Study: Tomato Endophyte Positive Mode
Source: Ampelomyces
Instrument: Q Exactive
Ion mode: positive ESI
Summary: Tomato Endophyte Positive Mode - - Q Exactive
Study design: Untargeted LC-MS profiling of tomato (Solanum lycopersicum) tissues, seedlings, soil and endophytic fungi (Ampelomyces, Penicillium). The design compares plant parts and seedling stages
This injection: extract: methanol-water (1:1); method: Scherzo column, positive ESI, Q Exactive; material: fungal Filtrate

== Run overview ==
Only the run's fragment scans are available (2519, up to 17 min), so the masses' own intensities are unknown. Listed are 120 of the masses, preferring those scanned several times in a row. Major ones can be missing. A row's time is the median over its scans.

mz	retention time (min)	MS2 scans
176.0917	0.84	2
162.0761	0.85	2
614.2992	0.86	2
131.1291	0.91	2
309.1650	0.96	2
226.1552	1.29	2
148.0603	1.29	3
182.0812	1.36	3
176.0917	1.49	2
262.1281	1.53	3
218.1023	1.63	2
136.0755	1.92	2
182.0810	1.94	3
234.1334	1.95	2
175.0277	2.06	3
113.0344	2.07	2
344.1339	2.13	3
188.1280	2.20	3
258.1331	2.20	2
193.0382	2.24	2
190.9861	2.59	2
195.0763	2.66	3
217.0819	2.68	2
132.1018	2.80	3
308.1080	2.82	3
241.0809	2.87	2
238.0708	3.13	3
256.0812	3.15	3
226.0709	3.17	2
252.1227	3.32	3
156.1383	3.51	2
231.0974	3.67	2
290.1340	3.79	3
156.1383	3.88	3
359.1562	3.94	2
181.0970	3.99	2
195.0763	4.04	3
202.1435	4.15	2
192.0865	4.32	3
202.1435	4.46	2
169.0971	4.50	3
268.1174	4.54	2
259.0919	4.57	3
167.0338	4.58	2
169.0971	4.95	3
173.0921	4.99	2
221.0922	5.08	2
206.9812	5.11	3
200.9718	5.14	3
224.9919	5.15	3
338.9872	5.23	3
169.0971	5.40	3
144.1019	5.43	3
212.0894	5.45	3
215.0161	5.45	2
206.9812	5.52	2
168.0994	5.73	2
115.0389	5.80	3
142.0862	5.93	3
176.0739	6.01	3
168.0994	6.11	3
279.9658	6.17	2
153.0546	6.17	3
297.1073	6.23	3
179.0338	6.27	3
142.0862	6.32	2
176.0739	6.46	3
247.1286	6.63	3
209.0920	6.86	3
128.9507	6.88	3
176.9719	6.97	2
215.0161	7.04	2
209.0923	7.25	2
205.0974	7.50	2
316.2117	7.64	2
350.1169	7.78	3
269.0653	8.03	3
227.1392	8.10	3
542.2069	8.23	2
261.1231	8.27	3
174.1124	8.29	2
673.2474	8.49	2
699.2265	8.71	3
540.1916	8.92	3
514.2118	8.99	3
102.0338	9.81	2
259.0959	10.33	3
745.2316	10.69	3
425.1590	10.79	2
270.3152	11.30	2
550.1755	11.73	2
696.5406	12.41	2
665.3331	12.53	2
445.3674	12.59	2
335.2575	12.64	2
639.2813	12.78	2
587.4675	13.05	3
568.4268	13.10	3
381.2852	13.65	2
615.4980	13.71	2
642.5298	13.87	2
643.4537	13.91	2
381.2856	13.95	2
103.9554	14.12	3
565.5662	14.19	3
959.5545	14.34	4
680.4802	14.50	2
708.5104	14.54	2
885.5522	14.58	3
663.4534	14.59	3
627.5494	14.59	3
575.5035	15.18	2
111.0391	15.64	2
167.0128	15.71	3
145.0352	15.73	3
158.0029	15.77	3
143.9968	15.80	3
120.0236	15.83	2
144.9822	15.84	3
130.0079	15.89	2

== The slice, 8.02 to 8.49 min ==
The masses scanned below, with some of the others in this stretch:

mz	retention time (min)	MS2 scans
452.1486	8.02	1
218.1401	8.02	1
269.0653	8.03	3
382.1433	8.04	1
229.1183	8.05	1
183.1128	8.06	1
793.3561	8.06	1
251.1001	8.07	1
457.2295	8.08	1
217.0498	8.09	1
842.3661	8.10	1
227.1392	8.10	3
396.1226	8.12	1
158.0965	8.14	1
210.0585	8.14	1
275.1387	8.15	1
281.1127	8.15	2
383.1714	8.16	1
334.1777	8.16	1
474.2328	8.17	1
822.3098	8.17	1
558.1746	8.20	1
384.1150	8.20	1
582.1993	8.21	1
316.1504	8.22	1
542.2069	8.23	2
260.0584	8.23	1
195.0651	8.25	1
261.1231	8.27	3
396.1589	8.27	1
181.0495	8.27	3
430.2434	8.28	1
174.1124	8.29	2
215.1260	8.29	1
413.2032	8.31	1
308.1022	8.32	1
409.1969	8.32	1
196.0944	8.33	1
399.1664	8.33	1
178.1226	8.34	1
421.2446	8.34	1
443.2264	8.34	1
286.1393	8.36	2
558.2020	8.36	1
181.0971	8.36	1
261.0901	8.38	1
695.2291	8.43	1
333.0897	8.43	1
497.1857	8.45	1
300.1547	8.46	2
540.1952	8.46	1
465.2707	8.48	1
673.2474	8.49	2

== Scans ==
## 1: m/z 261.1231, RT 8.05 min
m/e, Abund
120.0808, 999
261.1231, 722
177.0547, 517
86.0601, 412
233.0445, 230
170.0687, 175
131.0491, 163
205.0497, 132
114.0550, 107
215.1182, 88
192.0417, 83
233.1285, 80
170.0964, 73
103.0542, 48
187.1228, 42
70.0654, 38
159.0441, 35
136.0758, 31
Ion formula C14H17N2O3+; adduct and structure open. (p = 1.00). Class: Carboxylic acids and derivatives.
Peak formulas, by exact mass:
- 86.0601: C4H8NO+
- 103.0542: C8H7+
- 114.0550: C5H8NO2+
- 120.0808: C8H10N+
- 131.0491: C9H7O+
- 170.0687: C7H10N2O3+•
- 170.0964: C12H12N+
- 177.0547: C10H9O3+
- 187.1228: C12H15N2+
- 215.1182: C13H15N2O+
- 233.1285: C13H17N2O2+
- 261.1231: C14H17N2O3+ precursor

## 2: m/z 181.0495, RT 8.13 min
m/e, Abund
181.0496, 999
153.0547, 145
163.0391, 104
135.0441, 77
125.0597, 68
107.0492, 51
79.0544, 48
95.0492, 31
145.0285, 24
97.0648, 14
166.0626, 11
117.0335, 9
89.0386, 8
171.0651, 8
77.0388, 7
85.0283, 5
Ion formula C9H9O4+; adduct and structure open. (p = 1.00).
Peak formulas, by exact mass:
- 77.0388: C6H5+
- 79.0544: C6H7+
- 89.0386: C7H5+
- 95.0492: C6H7O+
- 97.0648: C6H9O+
- 107.0492: C7H7O+
- 117.0335: C8H5O+
- 125.0597: C7H9O2+
- 135.0441: C8H7O2+
- 145.0285: C9H5O2+
- 153.0547: C8H9O3+
- 163.0391: C9H7O3+
- 181.0496: C9H9O4+ precursor

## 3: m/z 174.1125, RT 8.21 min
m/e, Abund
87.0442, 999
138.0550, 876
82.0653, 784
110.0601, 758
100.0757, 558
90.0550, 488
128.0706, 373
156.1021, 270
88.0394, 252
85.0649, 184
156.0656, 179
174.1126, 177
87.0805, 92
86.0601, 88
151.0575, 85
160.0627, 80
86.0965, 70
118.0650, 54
C8H16NO3+; most likely C8H15NO3 as [M+H]+. No structure assigned. (p = 0.92).
Structure candidates for C8H15NO3 [M+H]+, most likely first:
- 6% 2-(pentanoylamino)propanoic acid, CCCCC(=O)NC(C)C(=O)O (in silico)
- 5% isovalerylalanine, CC(C)CC(=O)NC(C)C(=O)O
- 89% none of these
Peak formulas, by exact mass:
- 82.0653: C5H8N+
- 85.0649: C5H9O+
- 86.0601: C4H8NO+
- 86.0965: C5H12N+
- 87.0442: C4H7O2+
- 87.0805: C5H11O+
- 88.0394: C3H6NO2+
- 90.0550: C3H8NO2+
- 100.0757: C5H10NO+
- 110.0601: C6H8NO+
- 128.0706: C6H10NO2+
- 156.1021: C8H14NO2+
- 174.1126: C8H16NO3+ precursor

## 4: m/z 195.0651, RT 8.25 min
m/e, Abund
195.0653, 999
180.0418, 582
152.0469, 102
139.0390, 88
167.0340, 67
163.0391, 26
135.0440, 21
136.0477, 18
Ion formula C10H11O4+; adduct and structure open. (p = 1.00).
Peak formulas, by exact mass:
- 139.0390: C7H7O3+
- 152.0469: C8H8O3+•
- 163.0391: C9H7O3+
- 167.0340: C8H7O4+
- 180.0418: C9H8O4+•
- 195.0653: C10H11O4+ precursor

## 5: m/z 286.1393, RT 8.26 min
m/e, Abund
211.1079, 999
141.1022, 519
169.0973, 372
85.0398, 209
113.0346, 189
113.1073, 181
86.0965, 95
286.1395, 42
C12H20N3O5+; most likely C12H19N3O5 as [M+H]+. No structure assigned. (p = 0.99). Class: Carboxylic acids and derivatives.
Structure candidates for C12H19N3O5 [M+H]+, most likely first:
- 20% CC(C)CC1NC(=O)C(CC(=O)NCC(=O)O)NC1=O (in silico)
- 80% none of these
Peak formulas, by exact mass:
- 85.0398: C3H5N2O+
- 86.0965: C5H12N+
- 113.0346: C4H5N2O2+
- 113.1073: C6H13N2+
- 141.1022: C7H13N2O+
- 169.0973: C8H13N2O2+
- 211.1079: C10H15N2O3+
- 286.1395: C12H20N3O5+ precursor

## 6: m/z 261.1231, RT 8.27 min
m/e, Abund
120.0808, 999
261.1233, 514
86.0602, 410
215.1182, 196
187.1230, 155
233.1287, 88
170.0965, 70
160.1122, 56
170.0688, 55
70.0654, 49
[M+H]+ of C14H16N2O3. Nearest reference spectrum cyclo(-L-Phe-D-6-Hyp), O=C1C(Cc2ccccc2)NC(=O)C2(O)CCCN12; the fit is partial, so an isomer is as likely. Compound class: Organic acids and derivatives / Carboxylic acids and derivatives.
Peak formulas, by exact mass:
- 70.0654: C4H8N+
- 86.0602: C4H8NO+
- 120.0808: C8H10N+
- 160.1122: C11H14N+
- 170.0965: C12H12N+
- 187.1230: C12H15N2+
- 215.1182: C13H15N2O+
- 261.1233: C14H17N2O3+ precursor

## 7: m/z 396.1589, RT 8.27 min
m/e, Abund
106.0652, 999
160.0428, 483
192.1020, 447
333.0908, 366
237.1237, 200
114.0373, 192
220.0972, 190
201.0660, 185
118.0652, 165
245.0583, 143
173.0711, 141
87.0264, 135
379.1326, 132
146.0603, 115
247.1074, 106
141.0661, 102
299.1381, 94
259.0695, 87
C18H26N3O5S+; most likely C18H25N3O5S as [M+H]+. No structure assigned. (p = 0.95). Class: Carboxylic acids and derivatives.
Structure candidates for C18H25N3O5S [M+H]+, most likely first:
- 22% CCOC(=O)C(NC(=O)C(N)c1ccccc1)C1NC(C(=O)O)C(C)(C)S1 (in silico)
- 78% none of these
Peak formulas, by exact mass:
- 87.0264: C4H7S+
- 106.0652: C7H8N+
- 114.0373: C5H8NS+
- 118.0652: C8H8N+
- 141.0661: C6H9N2O2+
- 146.0603: C9H8NO+
- 160.0428: C6H10NO2S+
- 173.0711: C10H9N2O+
- 192.1020: C11H14NO2+
- 201.0660: C11H9N2O2+
- 220.0972: C12H14NO3+
- 237.1237: C12H17N2O3+
- 245.0583: C9H13N2O4S+
- 247.1074: C13H15N2O3+
- 299.1381: C17H19N2O3+
- 333.0908: C16H17N2O4S+
- 379.1326: C18H23N2O5S+

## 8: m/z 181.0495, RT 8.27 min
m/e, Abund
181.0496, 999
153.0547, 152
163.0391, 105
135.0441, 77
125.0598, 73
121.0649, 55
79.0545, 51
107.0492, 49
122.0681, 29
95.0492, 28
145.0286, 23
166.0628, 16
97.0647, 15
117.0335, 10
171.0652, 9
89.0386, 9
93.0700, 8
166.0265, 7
Ion formula C9H9O4+; adduct and structure open. (p = 1.00).
Peak formulas, by exact mass:
- 79.0545: C6H7+
- 89.0386: C7H5+
- 93.0700: C7H9+
- 95.0492: C6H7O+
- 97.0647: C6H9O+
- 107.0492: C7H7O+
- 117.0335: C8H5O+
- 125.0598: C7H9O2+
- 135.0441: C8H7O2+
- 145.0286: C9H5O2+
- 153.0547: C8H9O3+
- 163.0391: C9H7O3+
- 181.0496: C9H9O4+ precursor

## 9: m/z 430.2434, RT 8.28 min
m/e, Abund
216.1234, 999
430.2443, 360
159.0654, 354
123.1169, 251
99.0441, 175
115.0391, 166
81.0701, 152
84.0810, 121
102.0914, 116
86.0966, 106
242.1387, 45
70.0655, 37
Likely COC(=O)CCC(=O)OCCN1C(C)(C)CC(OC(=O)CCC(=O)OC)CC1(C)C (C21H35NO8, [M+H]+). (p = 0.76). Class: Carboxylic acids and derivatives.
Structure candidates for C21H35NO8 [M+H]+, most likely first:
- 76% COC(=O)CCC(=O)OCCN1C(C)(C)CC(OC(=O)CCC(=O)OC)CC1(C)C
- 24% none of these
Peak formulas, by exact mass:
- 81.0701: C6H9+
- 84.0810: C5H10N+ tetrahydropyridinium (piperidine type)
- 86.0966: C5H12N+
- 99.0441: C5H7O2+
- 102.0914: C5H12NO+
- 115.0391: C5H7O3+ (piece *C(=O)CCC(=O)OC)
- 123.1169: C9H15+
- 159.0654: C7H11O4+ (piece *CCOC(=O)CCC(=O)OC)
- 216.1234: C10H18NO4+
- 242.1387: C12H20NO4+
- 430.2443: C21H36NO8+ precursor

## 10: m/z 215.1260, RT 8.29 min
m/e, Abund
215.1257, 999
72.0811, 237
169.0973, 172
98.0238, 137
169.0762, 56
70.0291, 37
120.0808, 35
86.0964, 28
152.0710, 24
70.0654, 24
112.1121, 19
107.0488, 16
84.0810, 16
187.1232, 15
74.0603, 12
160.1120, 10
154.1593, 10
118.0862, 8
Small ions: 169.0973 C8H13N2O2+, 120.0808 C8H10N+, 112.1121 C7H14N+, 86.0964 C5H12N+, 84.0810 C5H10N+, 72.0811 C4H10N+, 70.0654 C4H8N+. No confident formula. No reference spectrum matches.

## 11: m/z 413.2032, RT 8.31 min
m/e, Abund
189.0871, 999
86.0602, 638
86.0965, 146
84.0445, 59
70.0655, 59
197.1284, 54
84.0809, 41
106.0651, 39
Small ions: 86.0965 C5H12N+, 86.0602 C4H8NO+, 84.0445 C4H6NO+, 70.0655 C4H8N+. Candidate ion formulas, none certain: C18H29N4O7+, score 0.48. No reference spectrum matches.

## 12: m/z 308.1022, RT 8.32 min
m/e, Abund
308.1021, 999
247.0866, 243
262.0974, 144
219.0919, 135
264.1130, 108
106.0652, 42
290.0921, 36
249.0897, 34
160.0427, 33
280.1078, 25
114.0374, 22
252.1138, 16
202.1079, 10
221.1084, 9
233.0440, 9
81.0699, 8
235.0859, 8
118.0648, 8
Tentative composition C17H14N3O3+. This scan alone may not settle the call. (p = 0.88).
Peak formulas, by exact mass:
- 106.0652: C7H8N+
- 219.0919: C15H11N2+
- 247.0866: C16H11N2O+
- 252.1138: C15H14N3O+
- 262.0974: C16H12N3O+
- 264.1130: C16H14N3O+
- 280.1078: C16H14N3O2+
- 290.0921: C17H12N3O2+
- 308.1021: C17H14N3O3+ precursor

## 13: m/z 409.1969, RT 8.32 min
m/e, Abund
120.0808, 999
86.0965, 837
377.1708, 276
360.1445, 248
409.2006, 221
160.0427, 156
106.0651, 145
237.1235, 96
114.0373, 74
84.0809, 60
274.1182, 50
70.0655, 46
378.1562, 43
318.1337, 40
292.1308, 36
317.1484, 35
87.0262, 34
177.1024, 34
Losses from the precursor: CH4O to 377.1708. Small ions: 120.0808 C8H10N+, 106.0651 C7H8N+, 86.0965 C5H12N+, 84.0809 C5H10N+. Candidate ion formulas, none certain: C20H29N2O7+, score 0.37. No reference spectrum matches.

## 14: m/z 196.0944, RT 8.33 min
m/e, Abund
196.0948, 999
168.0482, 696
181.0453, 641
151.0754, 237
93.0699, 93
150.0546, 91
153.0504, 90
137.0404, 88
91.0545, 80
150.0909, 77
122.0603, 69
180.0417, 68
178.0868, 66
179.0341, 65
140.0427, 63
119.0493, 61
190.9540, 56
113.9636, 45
Appears at about the same time as scan 3, and together they fit one molecule, C8H15NO3, as [M+H]+ there and [M+Na]+ here. That would make the ion C8H15NNaO3+.

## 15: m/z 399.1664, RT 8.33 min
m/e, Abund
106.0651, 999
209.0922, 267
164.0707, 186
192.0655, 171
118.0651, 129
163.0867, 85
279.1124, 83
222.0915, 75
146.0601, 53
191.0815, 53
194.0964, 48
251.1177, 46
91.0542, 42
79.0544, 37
C20H23N4O5+; most likely C20H22N4O5 as [M+H]+. No structure assigned. (p = 0.99).
Structure candidates for C20H22N4O5 [M+H]+, most likely first:
- 13% NC(C(=O)NCC(=O)NC(C(=O)NCC(=O)O)c1ccccc1)c1ccccc1 (in silico)
- 87% none of these
Peak formulas, by exact mass:
- 91.0542: C7H7+
- 106.0651: C7H8N+
- 118.0651: C8H8N+
- 146.0601: C9H8NO+
- 163.0867: C9H11N2O+
- 164.0707: C9H10NO2+
- 191.0815: C10H11N2O2+
- 192.0655: C10H10NO3+
- 194.0964: C14H12N+
- 209.0922: C10H13N2O3+
- 222.0915: C15H12NO+
- 251.1177: C16H15N2O+
- 279.1124: C17H15N2O2+

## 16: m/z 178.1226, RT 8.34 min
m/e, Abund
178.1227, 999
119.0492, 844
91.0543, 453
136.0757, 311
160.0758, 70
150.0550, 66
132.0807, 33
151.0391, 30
Ion formula C11H16NO+; adduct and structure open. (p = 1.00).
Structure candidates for C11H16NO [M]+, most likely first:
- 31% trimethyl(phenacyl)azanium, C[N+](C)(C)CC(=O)c1ccccc1
- 69% none of these
Peak formulas, by exact mass:
- 91.0543: C7H7+
- 119.0492: C8H7O+
- 136.0757: C8H10NO+
- 178.1227: C11H16NO+ precursor

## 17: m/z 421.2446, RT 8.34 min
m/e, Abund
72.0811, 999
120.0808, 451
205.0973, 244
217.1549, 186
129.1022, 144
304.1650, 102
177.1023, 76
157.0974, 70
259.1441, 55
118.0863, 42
C21H33N4O5+; most likely C21H32N4O5 as [M+H]+. No structure assigned. (p = 1.00). Class: Polypeptides.
Structure candidates for C21H32N4O5 [M+H]+, most likely first:
- 19% CC(C)C(NC(=O)C(NC(=O)CNC(=O)C(N)Cc1ccccc1)C(C)C)C(=O)O (in silico)
- 81% none of these
Peak formulas, by exact mass:
- 72.0811: C4H10N+
- 118.0863: C5H12NO2+
- 120.0808: C8H10N+
- 129.1022: C6H13N2O+
- 157.0974: C7H13N2O2+
- 177.1023: C10H13N2O+
- 205.0973: C11H13N2O2+
- 217.1549: C10H21N2O3+
- 259.1441: C15H19N2O2+
- 304.1650: C16H22N3O3+

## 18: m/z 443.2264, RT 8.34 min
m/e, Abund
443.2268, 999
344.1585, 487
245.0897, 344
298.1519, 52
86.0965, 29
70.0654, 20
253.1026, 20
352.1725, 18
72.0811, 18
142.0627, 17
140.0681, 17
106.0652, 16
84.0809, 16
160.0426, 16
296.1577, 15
Comes out with scan 17, and together they fit one molecule, C21H32N4O5, as [M+H]+ there and [M+Na]+ here. So this ion is probably C21H32N4NaO5+.
Peak formulas, by exact mass:
- 70.0654: C4H8N+
- 86.0965: C5H12N+
- 245.0897: C11H14N2NaO3+
- 298.1519: C15H21N3NaO2+
- 344.1585: C16H23N3NaO4+
- 443.2268: C21H32N4NaO5+ precursor

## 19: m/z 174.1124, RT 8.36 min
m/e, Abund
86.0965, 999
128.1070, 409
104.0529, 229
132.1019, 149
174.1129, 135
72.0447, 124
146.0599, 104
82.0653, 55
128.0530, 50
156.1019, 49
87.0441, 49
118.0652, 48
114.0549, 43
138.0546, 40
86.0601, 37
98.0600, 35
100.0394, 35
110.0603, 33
C8H16NO3+; most likely C8H15NO3 as [M+H]+. No structure assigned. (p = 0.93). Class: Carboxylic acids and derivatives.
Structure candidates for C8H15NO3 [M+H]+, most likely first:
- 27% N-acetyl-l-leucine, CC(=O)NC(CC(C)C)C(=O)O
- 6% N-Acetyl-allo-isoleucine, CCC(C)C(NC(C)=O)C(=O)O
- 67% none of these
Peak formulas, by exact mass:
- 72.0447: C3H6NO+
- 82.0653: C5H8N+
- 86.0965: C5H12N+
- 87.0441: C4H7O2+
- 114.0549: C5H8NO2+
- 128.1070: C7H14NO+
- 132.1019: C6H14NO2+
- 156.1019: C8H14NO2+
- 174.1129: C8H16NO3+ precursor

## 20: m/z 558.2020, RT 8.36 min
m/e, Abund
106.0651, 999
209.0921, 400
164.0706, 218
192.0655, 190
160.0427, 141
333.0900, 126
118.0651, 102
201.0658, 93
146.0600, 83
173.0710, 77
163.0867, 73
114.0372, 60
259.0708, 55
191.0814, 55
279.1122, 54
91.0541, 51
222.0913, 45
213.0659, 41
C26H32N5O7S+; most likely C26H31N5O7S as [M+H]+. No structure assigned. (p = 0.86).
Structure candidates for C26H31N5O7S [M+H]+, most likely first:
- 20% CC1(C)SC(C(NC(=O)C(N)c2ccccc2)C(=O)NC(C(=O)NCC(=O)O)c2ccccc2)NC1C(=O)O (in silico)
- 80% none of these
Peak formulas, by exact mass:
- 91.0541: C7H7+
- 106.0651: C7H8N+
- 114.0372: C5H8NS+
- 118.0651: C8H8N+
- 146.0600: C9H8NO+
- 160.0427: C6H10NO2S+
- 163.0867: C9H11N2O+
- 164.0706: C9H10NO2+
- 173.0710: C10H9N2O+
- 191.0814: C10H11N2O2+
- 192.0655: C10H10NO3+
- 209.0921: C10H13N2O3+

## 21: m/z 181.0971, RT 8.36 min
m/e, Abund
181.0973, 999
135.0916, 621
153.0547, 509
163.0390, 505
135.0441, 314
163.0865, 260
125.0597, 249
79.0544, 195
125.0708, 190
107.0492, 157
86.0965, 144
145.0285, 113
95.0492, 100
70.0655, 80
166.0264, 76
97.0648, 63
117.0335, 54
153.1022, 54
Ion formula C9H13N2O2+; adduct and structure open. (p = 0.97).
Peak formulas, by exact mass:
- 70.0655: C4H8N+
- 79.0544: C6H7+
- 95.0492: C6H7O+
- 97.0648: C6H9O+
- 107.0492: C7H7O+
- 117.0335: C8H5O+
- 125.0597: C7H9O2+
- 125.0708: C6H9N2O+
- 135.0441: C8H7O2+
- 135.0916: C8H11N2+
- 153.1022: C8H13N2O+
- 163.0865: C9H11N2O+
- 181.0973: C9H13N2O2+ precursor

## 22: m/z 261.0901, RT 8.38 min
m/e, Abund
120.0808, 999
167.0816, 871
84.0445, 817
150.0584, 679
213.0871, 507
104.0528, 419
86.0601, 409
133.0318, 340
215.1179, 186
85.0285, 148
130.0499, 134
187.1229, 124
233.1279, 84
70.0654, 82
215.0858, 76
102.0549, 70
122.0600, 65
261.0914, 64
[M+H]+ of C10H16N2O4S; probably PyroGlu-Met, CSCCC(NC(=O)C1CCC(=O)N1)C(=O)O or a near isomer. (p = 0.74). Class: Carboxylic acids and derivatives.
Peak formulas, by exact mass:
- 70.0654: C4H8N+
- 84.0445: C4H6NO+
- 85.0285: C4H5O2+
- 86.0601: C4H8NO+
- 102.0549: C4H8NO2+
- 104.0528: C4H10NS+
- 120.0808: C8H10N+
- 122.0600: C7H8NO+
- 130.0499: C5H8NO3+
- 133.0318: C5H9O2S+
- 150.0584: C5H12NO2S+
- 167.0816: C8H11N2O2+
- 213.0871: C9H13N2O4+
- 215.0858: C9H15N2O2S+
- 261.0914: C10H17N2O4S+ precursor

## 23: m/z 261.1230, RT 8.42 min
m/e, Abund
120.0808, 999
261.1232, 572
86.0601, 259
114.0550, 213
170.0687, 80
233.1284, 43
C14H16N2O3, [M+H]+: cyclo(Phe-4-Hyp) or an isomer (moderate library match). O=C1NC(Cc2ccccc2)C(=O)N2CC(O)CC12. Class: Organic acids and derivatives / Carboxylic acids and derivatives.
Peak formulas, by exact mass:
- 114.0550: C5H8NO2+
- 120.0808: C8H10N+
- 233.1284: C13H17N2O2+
- 261.1232: C14H17N2O3+ precursor

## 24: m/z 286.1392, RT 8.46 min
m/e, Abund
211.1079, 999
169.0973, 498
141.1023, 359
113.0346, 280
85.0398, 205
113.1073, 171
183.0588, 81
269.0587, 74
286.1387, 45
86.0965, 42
C12H20N3O5+; most likely C12H19N3O5 as [M+H]+. No structure assigned. (p = 0.97). Class: Carboxylic acids and derivatives.
Structure candidates for C12H19N3O5 [M+H]+, most likely first:
- 20% CC(C)CC1NC(=O)C(CC(=O)NCC(=O)O)NC1=O (in silico)
- 80% none of these
Peak formulas, by exact mass:
- 85.0398: C3H5N2O+
- 86.0965: C5H12N+
- 113.0346: C4H5N2O2+
- 113.1073: C6H13N2+
- 141.1023: C7H13N2O+
- 169.0973: C8H13N2O2+
- 211.1079: C10H15N2O3+
- 286.1387: C12H20N3O5+ precursor

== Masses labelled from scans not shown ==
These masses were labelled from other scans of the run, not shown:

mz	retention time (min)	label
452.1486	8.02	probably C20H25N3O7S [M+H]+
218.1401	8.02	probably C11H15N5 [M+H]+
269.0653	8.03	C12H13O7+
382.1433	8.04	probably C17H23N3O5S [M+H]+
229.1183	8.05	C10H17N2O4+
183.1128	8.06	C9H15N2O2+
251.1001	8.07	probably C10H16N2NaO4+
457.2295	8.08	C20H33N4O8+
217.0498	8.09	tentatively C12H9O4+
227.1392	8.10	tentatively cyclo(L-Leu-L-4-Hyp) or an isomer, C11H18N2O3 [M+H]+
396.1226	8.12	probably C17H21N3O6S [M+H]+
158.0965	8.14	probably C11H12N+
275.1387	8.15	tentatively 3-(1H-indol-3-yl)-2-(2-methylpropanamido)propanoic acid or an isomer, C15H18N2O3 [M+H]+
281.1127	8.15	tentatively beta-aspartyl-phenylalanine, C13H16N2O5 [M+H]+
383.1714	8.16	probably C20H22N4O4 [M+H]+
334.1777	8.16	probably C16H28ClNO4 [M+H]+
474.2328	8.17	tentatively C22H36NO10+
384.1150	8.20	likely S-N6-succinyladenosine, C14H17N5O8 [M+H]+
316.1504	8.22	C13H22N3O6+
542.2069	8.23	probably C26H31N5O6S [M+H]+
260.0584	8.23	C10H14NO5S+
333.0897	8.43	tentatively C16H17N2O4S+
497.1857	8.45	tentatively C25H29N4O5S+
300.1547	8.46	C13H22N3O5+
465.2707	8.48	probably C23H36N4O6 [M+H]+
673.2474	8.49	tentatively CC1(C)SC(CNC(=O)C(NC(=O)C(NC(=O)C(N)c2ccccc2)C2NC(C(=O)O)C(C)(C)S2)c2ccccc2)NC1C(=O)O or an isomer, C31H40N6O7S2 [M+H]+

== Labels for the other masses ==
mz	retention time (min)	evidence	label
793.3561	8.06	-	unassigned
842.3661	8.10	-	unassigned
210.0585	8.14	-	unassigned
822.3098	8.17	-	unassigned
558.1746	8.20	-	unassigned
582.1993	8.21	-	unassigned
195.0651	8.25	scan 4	C10H11O4+
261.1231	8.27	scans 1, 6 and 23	tentatively cyclo(-L-Phe-D-6-Hyp) or an isomer, C14H16N2O3 [M+H]+
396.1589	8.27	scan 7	probably C18H25N3O5S [M+H]+
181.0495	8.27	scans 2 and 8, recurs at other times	C9H9O4+ (perhaps background, or a peak's tail)
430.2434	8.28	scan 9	likely COC(=O)CCC(=O)OCCN1C(C)(C)CC(OC(=O)CCC(=O)OC)CC1(C)C, C21H35NO8 [M+H]+, usually a lab contaminant
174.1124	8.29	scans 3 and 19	probably C8H15NO3 [M+H]+
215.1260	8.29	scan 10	unassigned
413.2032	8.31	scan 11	unassigned
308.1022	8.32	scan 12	tentatively C17H14N3O3+
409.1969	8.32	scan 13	unassigned
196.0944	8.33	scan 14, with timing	probably [M+Na]+ of the molecule that gives 174.1124 (C8H15NO3)
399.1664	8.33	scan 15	probably C20H22N4O5 [M+H]+
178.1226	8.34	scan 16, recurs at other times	C11H16NO+ (perhaps background, or a peak's tail)
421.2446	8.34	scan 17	probably C21H32N4O5 [M+H]+
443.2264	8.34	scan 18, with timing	probably [M+Na]+ of the molecule that gives 421.2446 (C21H32N4O5)
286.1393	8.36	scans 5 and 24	probably C12H19N3O5 [M+H]+
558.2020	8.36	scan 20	probably C26H31N5O7S [M+H]+
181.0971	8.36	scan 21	C9H13N2O2+
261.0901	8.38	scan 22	likely PyroGlu-Met or an isomer, C10H16N2O4S [M+H]+
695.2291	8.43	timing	probably [M+Na]+ of the molecule that gives 673.2474 (C31H40N6O7S2)
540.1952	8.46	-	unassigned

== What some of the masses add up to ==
- At 8.29 min, 2 masses probably come from one molecule, C8H15NO3: 174.1124 [M+H]+ and 196.0944 [M+Na]+.
- At 8.34 min, 2 masses probably come from one molecule, C21H32N4O5: 421.2446 [M+H]+ and 443.2264 [M+Na]+.
- At 8.49 min, 2 masses probably come from one molecule, tentatively CC1(C)SC(CNC(=O)C(NC(=O)C(NC(=O)C(N)c2ccccc2)C2NC(C(=O)O)C(C)(C)S2)c2ccccc2)NC1C(=O)O or an isomer (C31H40N6O7S2): 673.2474 [M+H]+ and 695.2291 [M+Na]+.